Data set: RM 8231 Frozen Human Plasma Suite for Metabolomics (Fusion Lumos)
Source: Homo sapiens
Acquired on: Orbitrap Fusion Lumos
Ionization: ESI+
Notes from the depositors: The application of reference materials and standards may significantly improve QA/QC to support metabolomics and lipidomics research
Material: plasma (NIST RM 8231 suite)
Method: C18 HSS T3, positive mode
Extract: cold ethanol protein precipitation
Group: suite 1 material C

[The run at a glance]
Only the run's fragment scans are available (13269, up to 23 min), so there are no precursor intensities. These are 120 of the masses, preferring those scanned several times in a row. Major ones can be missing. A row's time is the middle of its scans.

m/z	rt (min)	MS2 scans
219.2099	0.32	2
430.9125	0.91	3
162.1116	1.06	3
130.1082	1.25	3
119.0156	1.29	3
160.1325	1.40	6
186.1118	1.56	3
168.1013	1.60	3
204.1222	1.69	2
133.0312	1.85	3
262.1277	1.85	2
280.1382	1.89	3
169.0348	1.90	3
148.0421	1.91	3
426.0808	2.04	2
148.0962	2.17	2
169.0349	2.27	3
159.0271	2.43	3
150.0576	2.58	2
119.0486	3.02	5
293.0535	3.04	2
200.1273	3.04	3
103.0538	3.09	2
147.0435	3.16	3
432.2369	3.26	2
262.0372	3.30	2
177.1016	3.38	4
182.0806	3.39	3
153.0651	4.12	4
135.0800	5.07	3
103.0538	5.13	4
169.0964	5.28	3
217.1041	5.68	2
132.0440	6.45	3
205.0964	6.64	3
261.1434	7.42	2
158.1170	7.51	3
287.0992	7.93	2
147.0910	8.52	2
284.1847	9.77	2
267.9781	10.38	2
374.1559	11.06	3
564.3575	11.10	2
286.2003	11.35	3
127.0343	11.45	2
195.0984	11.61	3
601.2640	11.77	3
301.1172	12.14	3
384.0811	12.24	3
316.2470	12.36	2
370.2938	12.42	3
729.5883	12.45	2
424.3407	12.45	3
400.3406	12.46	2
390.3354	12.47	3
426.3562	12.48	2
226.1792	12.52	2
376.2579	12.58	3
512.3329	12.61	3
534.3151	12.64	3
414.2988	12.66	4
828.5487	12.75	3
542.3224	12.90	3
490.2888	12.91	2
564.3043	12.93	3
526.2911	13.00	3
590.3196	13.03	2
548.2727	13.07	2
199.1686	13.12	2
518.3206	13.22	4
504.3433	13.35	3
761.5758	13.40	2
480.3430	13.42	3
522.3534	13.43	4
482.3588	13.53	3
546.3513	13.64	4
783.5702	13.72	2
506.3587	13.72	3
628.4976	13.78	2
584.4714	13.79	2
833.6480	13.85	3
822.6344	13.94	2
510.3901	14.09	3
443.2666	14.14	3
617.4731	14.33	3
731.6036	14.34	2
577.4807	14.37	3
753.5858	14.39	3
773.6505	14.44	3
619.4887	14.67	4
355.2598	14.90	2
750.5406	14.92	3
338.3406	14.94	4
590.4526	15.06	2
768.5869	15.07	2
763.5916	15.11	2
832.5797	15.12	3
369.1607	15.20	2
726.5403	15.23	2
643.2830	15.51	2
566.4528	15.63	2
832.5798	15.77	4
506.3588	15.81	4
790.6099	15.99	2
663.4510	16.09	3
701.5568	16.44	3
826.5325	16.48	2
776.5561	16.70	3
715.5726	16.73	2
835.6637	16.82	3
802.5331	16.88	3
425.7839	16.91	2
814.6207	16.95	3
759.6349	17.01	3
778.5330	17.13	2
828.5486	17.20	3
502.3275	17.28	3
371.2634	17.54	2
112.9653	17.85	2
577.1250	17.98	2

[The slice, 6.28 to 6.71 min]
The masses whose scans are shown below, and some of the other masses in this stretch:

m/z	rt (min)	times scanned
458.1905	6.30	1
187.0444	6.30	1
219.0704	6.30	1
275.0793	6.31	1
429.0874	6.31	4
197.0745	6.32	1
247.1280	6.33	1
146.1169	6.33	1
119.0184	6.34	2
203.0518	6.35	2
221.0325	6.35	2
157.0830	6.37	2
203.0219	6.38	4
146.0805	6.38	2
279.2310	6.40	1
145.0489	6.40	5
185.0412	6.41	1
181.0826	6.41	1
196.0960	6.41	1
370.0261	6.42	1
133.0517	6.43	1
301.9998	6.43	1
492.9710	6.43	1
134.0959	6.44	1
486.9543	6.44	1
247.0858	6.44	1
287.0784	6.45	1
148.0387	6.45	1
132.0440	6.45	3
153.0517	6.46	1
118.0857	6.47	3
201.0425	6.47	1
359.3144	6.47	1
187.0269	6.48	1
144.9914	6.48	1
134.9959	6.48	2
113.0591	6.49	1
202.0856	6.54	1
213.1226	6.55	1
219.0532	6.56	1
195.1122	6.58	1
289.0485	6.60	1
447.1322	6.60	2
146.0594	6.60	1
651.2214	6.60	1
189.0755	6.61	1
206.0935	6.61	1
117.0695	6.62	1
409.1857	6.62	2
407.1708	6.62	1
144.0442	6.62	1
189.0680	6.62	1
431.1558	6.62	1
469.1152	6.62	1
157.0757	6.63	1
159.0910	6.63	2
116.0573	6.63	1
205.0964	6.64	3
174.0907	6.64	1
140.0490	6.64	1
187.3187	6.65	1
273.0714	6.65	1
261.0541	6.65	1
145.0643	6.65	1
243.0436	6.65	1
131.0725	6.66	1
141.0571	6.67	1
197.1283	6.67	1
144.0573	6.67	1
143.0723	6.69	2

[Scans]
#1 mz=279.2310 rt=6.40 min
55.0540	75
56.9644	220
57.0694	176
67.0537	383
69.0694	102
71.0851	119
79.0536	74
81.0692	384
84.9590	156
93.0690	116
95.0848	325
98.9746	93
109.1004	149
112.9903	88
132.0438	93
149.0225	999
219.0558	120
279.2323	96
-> Composition C18H31O2+; not identified further. Estimated probability 1.00.
Peak formulas, by exact mass:
279.2323 C18H31O2+ precursor
109.1004 C8H13+ loss of C10H18O2
95.0848 C7H11+ loss of C11H20O2
93.0690 C7H9+ loss of C11H22O2
81.0692 C6H9+ loss of C12H22O2
79.0536 C6H7+
71.0851 C5H11+
69.0694 C5H9+
67.0537 C5H7+
57.0694 C4H9+
55.0540 C4H7+

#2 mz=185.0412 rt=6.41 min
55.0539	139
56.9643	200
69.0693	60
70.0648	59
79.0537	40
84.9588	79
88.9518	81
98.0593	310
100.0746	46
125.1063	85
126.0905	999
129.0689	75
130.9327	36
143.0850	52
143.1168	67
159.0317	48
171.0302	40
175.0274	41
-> Best ion formula, uncertain: C6H10NaO5+. The call may need more than this one scan. Some main peaks are unassigned, so the spectrum may be mixed.

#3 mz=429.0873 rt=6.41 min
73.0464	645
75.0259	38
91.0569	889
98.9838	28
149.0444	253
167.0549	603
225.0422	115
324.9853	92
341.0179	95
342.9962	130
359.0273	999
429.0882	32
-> Likely siloxane background ion. Estimated probability 0.95.

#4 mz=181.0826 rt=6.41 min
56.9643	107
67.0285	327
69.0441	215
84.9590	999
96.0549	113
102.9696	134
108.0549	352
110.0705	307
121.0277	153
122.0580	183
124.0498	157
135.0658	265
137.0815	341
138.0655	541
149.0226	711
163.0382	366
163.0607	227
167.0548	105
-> Best ion formula, uncertain: C8H14NaO3+. The call may need more than this one scan.

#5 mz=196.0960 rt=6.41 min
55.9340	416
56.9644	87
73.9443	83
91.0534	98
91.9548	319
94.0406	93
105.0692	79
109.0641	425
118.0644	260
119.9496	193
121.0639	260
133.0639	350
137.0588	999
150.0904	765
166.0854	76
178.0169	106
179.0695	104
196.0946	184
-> Formula C10H13NO3, ion [M+H]+. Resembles 2-amino-3-(4-methoxyphenyl)propanoic acid (COc1ccc(CC(N)C(=O)O)cc1) but not peak for peak; possibly an isomer.
Peak formulas, by exact mass:
196.0946 C10H14NO3+ precursor
179.0695 C10H11O3+ loss of NH3
150.0904 C9H12NO+ loss of CH2O2
137.0588 C8H9O2+ loss of C2H5NO
133.0639 C9H9O+ loss of CH5NO2
121.0639 C8H9O+ loss of C2H5NO2
118.0644 C8H8N+ loss of C2H6O3
109.0641 C7H9O+ loss of C3H5NO2
105.0692 C8H9+ loss of C2H5NO3
91.0534 C7H7+ loss of C3H7NO3

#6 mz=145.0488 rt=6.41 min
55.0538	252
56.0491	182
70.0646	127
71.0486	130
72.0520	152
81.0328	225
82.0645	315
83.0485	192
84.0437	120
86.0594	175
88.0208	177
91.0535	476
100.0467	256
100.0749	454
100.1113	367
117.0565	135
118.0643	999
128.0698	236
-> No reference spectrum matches. Formula: undetermined. Neutral losses: CH2O2 + H2O to 81.0328, C2H2O3 to 71.0486. Small ions: 91.0535 C7H7+, 84.0437 C4H6NO+, 83.0485 C5H7O+, 82.0645 C5H8N+, 81.0328 C5H5O+, 71.0486 C4H7O+, 55.0538 C4H7+. Possible markers: 91.0535 (benzyl or tropylium).

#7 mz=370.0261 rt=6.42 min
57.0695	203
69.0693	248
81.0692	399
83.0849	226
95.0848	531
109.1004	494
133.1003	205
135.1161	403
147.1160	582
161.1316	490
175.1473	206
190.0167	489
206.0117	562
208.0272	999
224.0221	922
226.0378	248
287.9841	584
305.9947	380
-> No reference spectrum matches. Formula candidates: C15H15Cl2N3O2P+ 0.08. Small ions: 161.1316 C12H17+, 147.1160 C11H15+, 135.1161 C10H15+, 133.1003 C10H13+, 109.1004 C8H13+, 95.0848 C7H11+, 83.0849 C6H11+, 81.0692 C6H9+, 69.0693 C5H9+, 57.0695 C4H9+.

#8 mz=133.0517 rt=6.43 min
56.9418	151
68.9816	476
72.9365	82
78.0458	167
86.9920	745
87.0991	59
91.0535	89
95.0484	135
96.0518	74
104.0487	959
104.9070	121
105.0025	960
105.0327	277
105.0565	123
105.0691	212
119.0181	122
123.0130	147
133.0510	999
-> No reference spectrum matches. Formula: undetermined. Neutral losses: CO to 105.0565. Small ions: 104.0487 C7H6N+, 91.0535 C7H7+.

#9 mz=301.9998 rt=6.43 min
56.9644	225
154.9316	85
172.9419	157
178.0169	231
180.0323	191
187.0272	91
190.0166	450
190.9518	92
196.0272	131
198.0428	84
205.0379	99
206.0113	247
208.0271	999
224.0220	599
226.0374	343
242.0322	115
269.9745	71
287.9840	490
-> Probably not a sample metabolite as such: calcium adduct ion, CaC9H12NO6S+. Estimated probability 0.65.

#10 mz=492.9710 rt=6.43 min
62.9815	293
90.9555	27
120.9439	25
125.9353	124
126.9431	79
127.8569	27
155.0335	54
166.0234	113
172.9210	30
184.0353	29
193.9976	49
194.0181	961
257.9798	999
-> Likely inorganic or metal-containing ion. Estimated probability 0.80.

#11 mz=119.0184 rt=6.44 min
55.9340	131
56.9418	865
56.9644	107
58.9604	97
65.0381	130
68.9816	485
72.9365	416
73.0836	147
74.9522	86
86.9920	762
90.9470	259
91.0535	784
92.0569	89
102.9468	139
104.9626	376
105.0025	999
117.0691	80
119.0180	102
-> Likely inorganic or metal-containing ion. Estimated probability 0.80.

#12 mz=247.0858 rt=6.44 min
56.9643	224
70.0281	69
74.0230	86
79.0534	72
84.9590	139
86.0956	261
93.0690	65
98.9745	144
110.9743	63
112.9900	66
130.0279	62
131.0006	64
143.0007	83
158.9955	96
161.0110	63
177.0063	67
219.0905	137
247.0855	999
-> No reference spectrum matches. Formula: undetermined. Neutral losses: CO to 219.0905. Small ions: 93.0690 C7H9+, 86.0956 C5H12N+, 79.0534 C6H7+, 74.0230 C2H4NO2+, 70.0281 C3H4NO+. Possible markers: 86.0956 (leucine or isoleucine immonium).

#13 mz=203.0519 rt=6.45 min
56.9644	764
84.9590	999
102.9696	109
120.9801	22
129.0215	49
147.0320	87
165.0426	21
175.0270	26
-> Probably not a sample metabolite as such: calcium adduct ion, CaC6H15N2OS+. Estimated probability 0.61.

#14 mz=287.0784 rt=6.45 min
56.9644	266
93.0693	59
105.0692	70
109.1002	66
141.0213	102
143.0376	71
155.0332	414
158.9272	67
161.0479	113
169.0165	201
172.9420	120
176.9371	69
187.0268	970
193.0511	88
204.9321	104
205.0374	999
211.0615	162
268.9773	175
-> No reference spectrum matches. Formula: undetermined. Neutral losses: C6H10O4 to 141.0213. Small ions: 155.0332 C7H7O4+, 109.1002 C8H13+, 105.0692 C8H9+, 93.0693 C7H9+.

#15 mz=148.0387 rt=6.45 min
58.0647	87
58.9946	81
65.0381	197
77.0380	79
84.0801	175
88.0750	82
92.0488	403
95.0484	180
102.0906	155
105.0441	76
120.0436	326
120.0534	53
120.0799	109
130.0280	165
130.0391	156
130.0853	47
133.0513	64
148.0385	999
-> C8H6NO2+; most likely C8H5NO2 as [M+H]+. No structure assigned.

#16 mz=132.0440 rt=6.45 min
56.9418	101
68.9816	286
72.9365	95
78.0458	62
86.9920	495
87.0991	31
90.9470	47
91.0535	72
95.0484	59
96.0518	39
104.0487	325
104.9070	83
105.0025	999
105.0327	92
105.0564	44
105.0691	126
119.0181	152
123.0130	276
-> Best ion formula, uncertain: C8H6NO+. The call may need more than this one scan. Some main peaks are unassigned, so the spectrum may be mixed.

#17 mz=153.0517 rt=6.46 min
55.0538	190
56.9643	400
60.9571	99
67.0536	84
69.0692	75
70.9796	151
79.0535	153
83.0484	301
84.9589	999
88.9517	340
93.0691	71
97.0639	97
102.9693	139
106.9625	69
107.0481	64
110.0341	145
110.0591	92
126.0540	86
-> Best ion formula, uncertain: C6H10NaO3+. Some main peaks are unassigned, so the spectrum may be mixed.

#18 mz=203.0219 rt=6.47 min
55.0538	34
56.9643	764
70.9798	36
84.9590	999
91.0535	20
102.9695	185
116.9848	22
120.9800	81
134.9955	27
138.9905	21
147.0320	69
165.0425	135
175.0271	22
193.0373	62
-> Probably not a sample metabolite as such: calcium adduct ion, CaC6H11O5+. Estimated probability 0.87.

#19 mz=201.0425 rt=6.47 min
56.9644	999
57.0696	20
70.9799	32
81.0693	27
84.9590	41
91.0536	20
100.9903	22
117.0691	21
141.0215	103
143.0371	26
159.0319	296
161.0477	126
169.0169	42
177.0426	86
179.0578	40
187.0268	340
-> Probably not a sample metabolite as such: calcium adduct ion, CaC7H13O4+. Estimated probability 0.81.

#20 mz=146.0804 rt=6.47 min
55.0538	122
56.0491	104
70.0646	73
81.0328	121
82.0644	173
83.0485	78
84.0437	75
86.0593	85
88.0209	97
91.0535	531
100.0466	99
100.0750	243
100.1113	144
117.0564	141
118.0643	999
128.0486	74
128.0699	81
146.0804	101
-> Best ion formula, uncertain: C6H12NO3+. Some main peaks are unassigned, so the spectrum may be mixed.

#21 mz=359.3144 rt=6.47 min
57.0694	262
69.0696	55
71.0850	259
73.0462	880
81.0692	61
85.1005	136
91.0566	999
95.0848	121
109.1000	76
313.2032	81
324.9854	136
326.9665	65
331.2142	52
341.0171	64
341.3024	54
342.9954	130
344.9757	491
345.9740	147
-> Composition C21H43O4+; not identified further. Some main peaks are unassigned, so the spectrum may be mixed.

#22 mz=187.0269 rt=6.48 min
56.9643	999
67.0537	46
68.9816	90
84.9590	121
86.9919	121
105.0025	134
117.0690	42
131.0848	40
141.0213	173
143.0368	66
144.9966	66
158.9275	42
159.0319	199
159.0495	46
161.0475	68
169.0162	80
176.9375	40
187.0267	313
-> Likely metal adduct ion. Estimated probability 0.51.

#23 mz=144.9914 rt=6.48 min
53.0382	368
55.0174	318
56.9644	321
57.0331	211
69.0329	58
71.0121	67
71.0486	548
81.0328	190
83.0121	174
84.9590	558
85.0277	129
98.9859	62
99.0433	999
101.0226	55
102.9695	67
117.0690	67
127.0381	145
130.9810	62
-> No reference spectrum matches. Formula: undetermined. Small ions: 83.0121 C4H3O2+, 71.0121 C3H3O2+.

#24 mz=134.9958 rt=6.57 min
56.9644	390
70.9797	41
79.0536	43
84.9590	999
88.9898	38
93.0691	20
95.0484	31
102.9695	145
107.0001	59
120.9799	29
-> Probably not a sample metabolite as such: calcium adduct ion, CaC2H7O4+. Estimated probability 0.78.

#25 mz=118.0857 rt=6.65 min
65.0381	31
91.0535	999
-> Best ion formula, uncertain: C5H12NO2+.

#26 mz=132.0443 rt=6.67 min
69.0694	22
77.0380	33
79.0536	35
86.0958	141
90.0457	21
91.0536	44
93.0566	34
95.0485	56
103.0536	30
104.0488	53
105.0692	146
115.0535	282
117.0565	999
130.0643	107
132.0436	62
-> Best ion formula, uncertain: C8H6NO+. May be an in-source fragment. Some main peaks are unassigned, so the spectrum may be mixed.

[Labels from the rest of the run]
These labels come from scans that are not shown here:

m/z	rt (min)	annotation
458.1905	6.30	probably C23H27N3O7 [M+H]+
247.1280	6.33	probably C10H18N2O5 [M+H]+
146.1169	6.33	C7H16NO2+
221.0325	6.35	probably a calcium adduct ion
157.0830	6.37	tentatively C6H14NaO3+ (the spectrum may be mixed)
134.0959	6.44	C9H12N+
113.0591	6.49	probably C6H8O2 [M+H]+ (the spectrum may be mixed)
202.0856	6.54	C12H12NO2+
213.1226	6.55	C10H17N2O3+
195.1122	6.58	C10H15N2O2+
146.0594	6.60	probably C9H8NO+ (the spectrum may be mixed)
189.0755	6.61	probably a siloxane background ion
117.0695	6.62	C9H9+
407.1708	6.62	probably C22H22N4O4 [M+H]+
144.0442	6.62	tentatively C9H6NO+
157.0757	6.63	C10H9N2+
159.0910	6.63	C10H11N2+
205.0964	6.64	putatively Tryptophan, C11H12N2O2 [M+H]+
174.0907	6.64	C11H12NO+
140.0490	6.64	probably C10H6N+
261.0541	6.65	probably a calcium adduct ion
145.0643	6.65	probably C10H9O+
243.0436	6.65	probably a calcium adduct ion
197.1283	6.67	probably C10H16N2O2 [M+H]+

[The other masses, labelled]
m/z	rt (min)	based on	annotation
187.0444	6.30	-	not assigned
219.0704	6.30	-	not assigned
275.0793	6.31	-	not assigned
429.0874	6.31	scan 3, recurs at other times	probably a siloxane background ion (perhaps background, or a peak's tail)
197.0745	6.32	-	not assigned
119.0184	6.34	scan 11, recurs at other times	probably an inorganic or metal-containing ion (perhaps background, or a peak's tail)
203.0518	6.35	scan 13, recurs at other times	probably a calcium adduct ion (perhaps background, or a peak's tail)
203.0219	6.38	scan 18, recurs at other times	probably a calcium adduct ion (perhaps background, or a peak's tail)
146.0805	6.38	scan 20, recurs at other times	tentatively C6H12NO3+ (the spectrum may be mixed) (perhaps background, or a peak's tail)
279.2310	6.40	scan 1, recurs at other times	C18H31O2+ (perhaps background, or a peak's tail)
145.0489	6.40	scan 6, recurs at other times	not assigned (perhaps background, or a peak's tail)
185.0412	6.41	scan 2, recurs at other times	tentatively C6H10NaO5+ (the spectrum may be mixed) (perhaps background, or a peak's tail)
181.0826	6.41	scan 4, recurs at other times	tentatively C8H14NaO3+ (perhaps background, or a peak's tail)
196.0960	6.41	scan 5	tentatively 2-amino-3-(4-methoxyphenyl)propanoic acid or an isomer, C10H13NO3 [M+H]+
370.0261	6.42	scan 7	not assigned
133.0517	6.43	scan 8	not assigned
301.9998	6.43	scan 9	probably a calcium adduct ion
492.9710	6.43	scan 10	probably an inorganic or metal-containing ion
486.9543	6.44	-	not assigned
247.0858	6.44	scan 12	not assigned
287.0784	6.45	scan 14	not assigned
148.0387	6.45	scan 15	probably C8H5NO2 [M+H]+
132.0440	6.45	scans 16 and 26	tentatively C8H6NO+ (the spectrum may be mixed)
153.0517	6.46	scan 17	tentatively C6H10NaO3+ (the spectrum may be mixed)
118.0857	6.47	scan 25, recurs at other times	tentatively C5H12NO2+ (perhaps background, or a peak's tail)
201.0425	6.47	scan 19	probably a calcium adduct ion
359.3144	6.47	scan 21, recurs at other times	probably C21H43O4+ (the spectrum may be mixed) (perhaps background, or a peak's tail)
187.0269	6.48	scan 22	probably a metal adduct ion
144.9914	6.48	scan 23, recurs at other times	not assigned (perhaps background, or a peak's tail)
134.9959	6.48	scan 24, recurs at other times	probably a calcium adduct ion (perhaps background, or a peak's tail)
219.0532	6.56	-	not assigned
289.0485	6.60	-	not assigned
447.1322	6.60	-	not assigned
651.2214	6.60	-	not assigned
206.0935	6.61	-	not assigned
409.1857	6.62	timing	probably [2M+H]+ of the molecule that gives 205.0964 (putatively Tryptophan)
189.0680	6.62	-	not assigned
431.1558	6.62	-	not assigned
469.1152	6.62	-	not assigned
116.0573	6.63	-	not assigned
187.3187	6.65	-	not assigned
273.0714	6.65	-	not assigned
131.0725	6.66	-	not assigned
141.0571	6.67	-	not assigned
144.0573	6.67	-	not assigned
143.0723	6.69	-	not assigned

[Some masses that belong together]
- At 6.64 min, 2 masses probably come from one molecule, putatively Tryptophan (C11H12N2O2): 205.0964 [M+H]+ and 409.1857 [2M+H]+.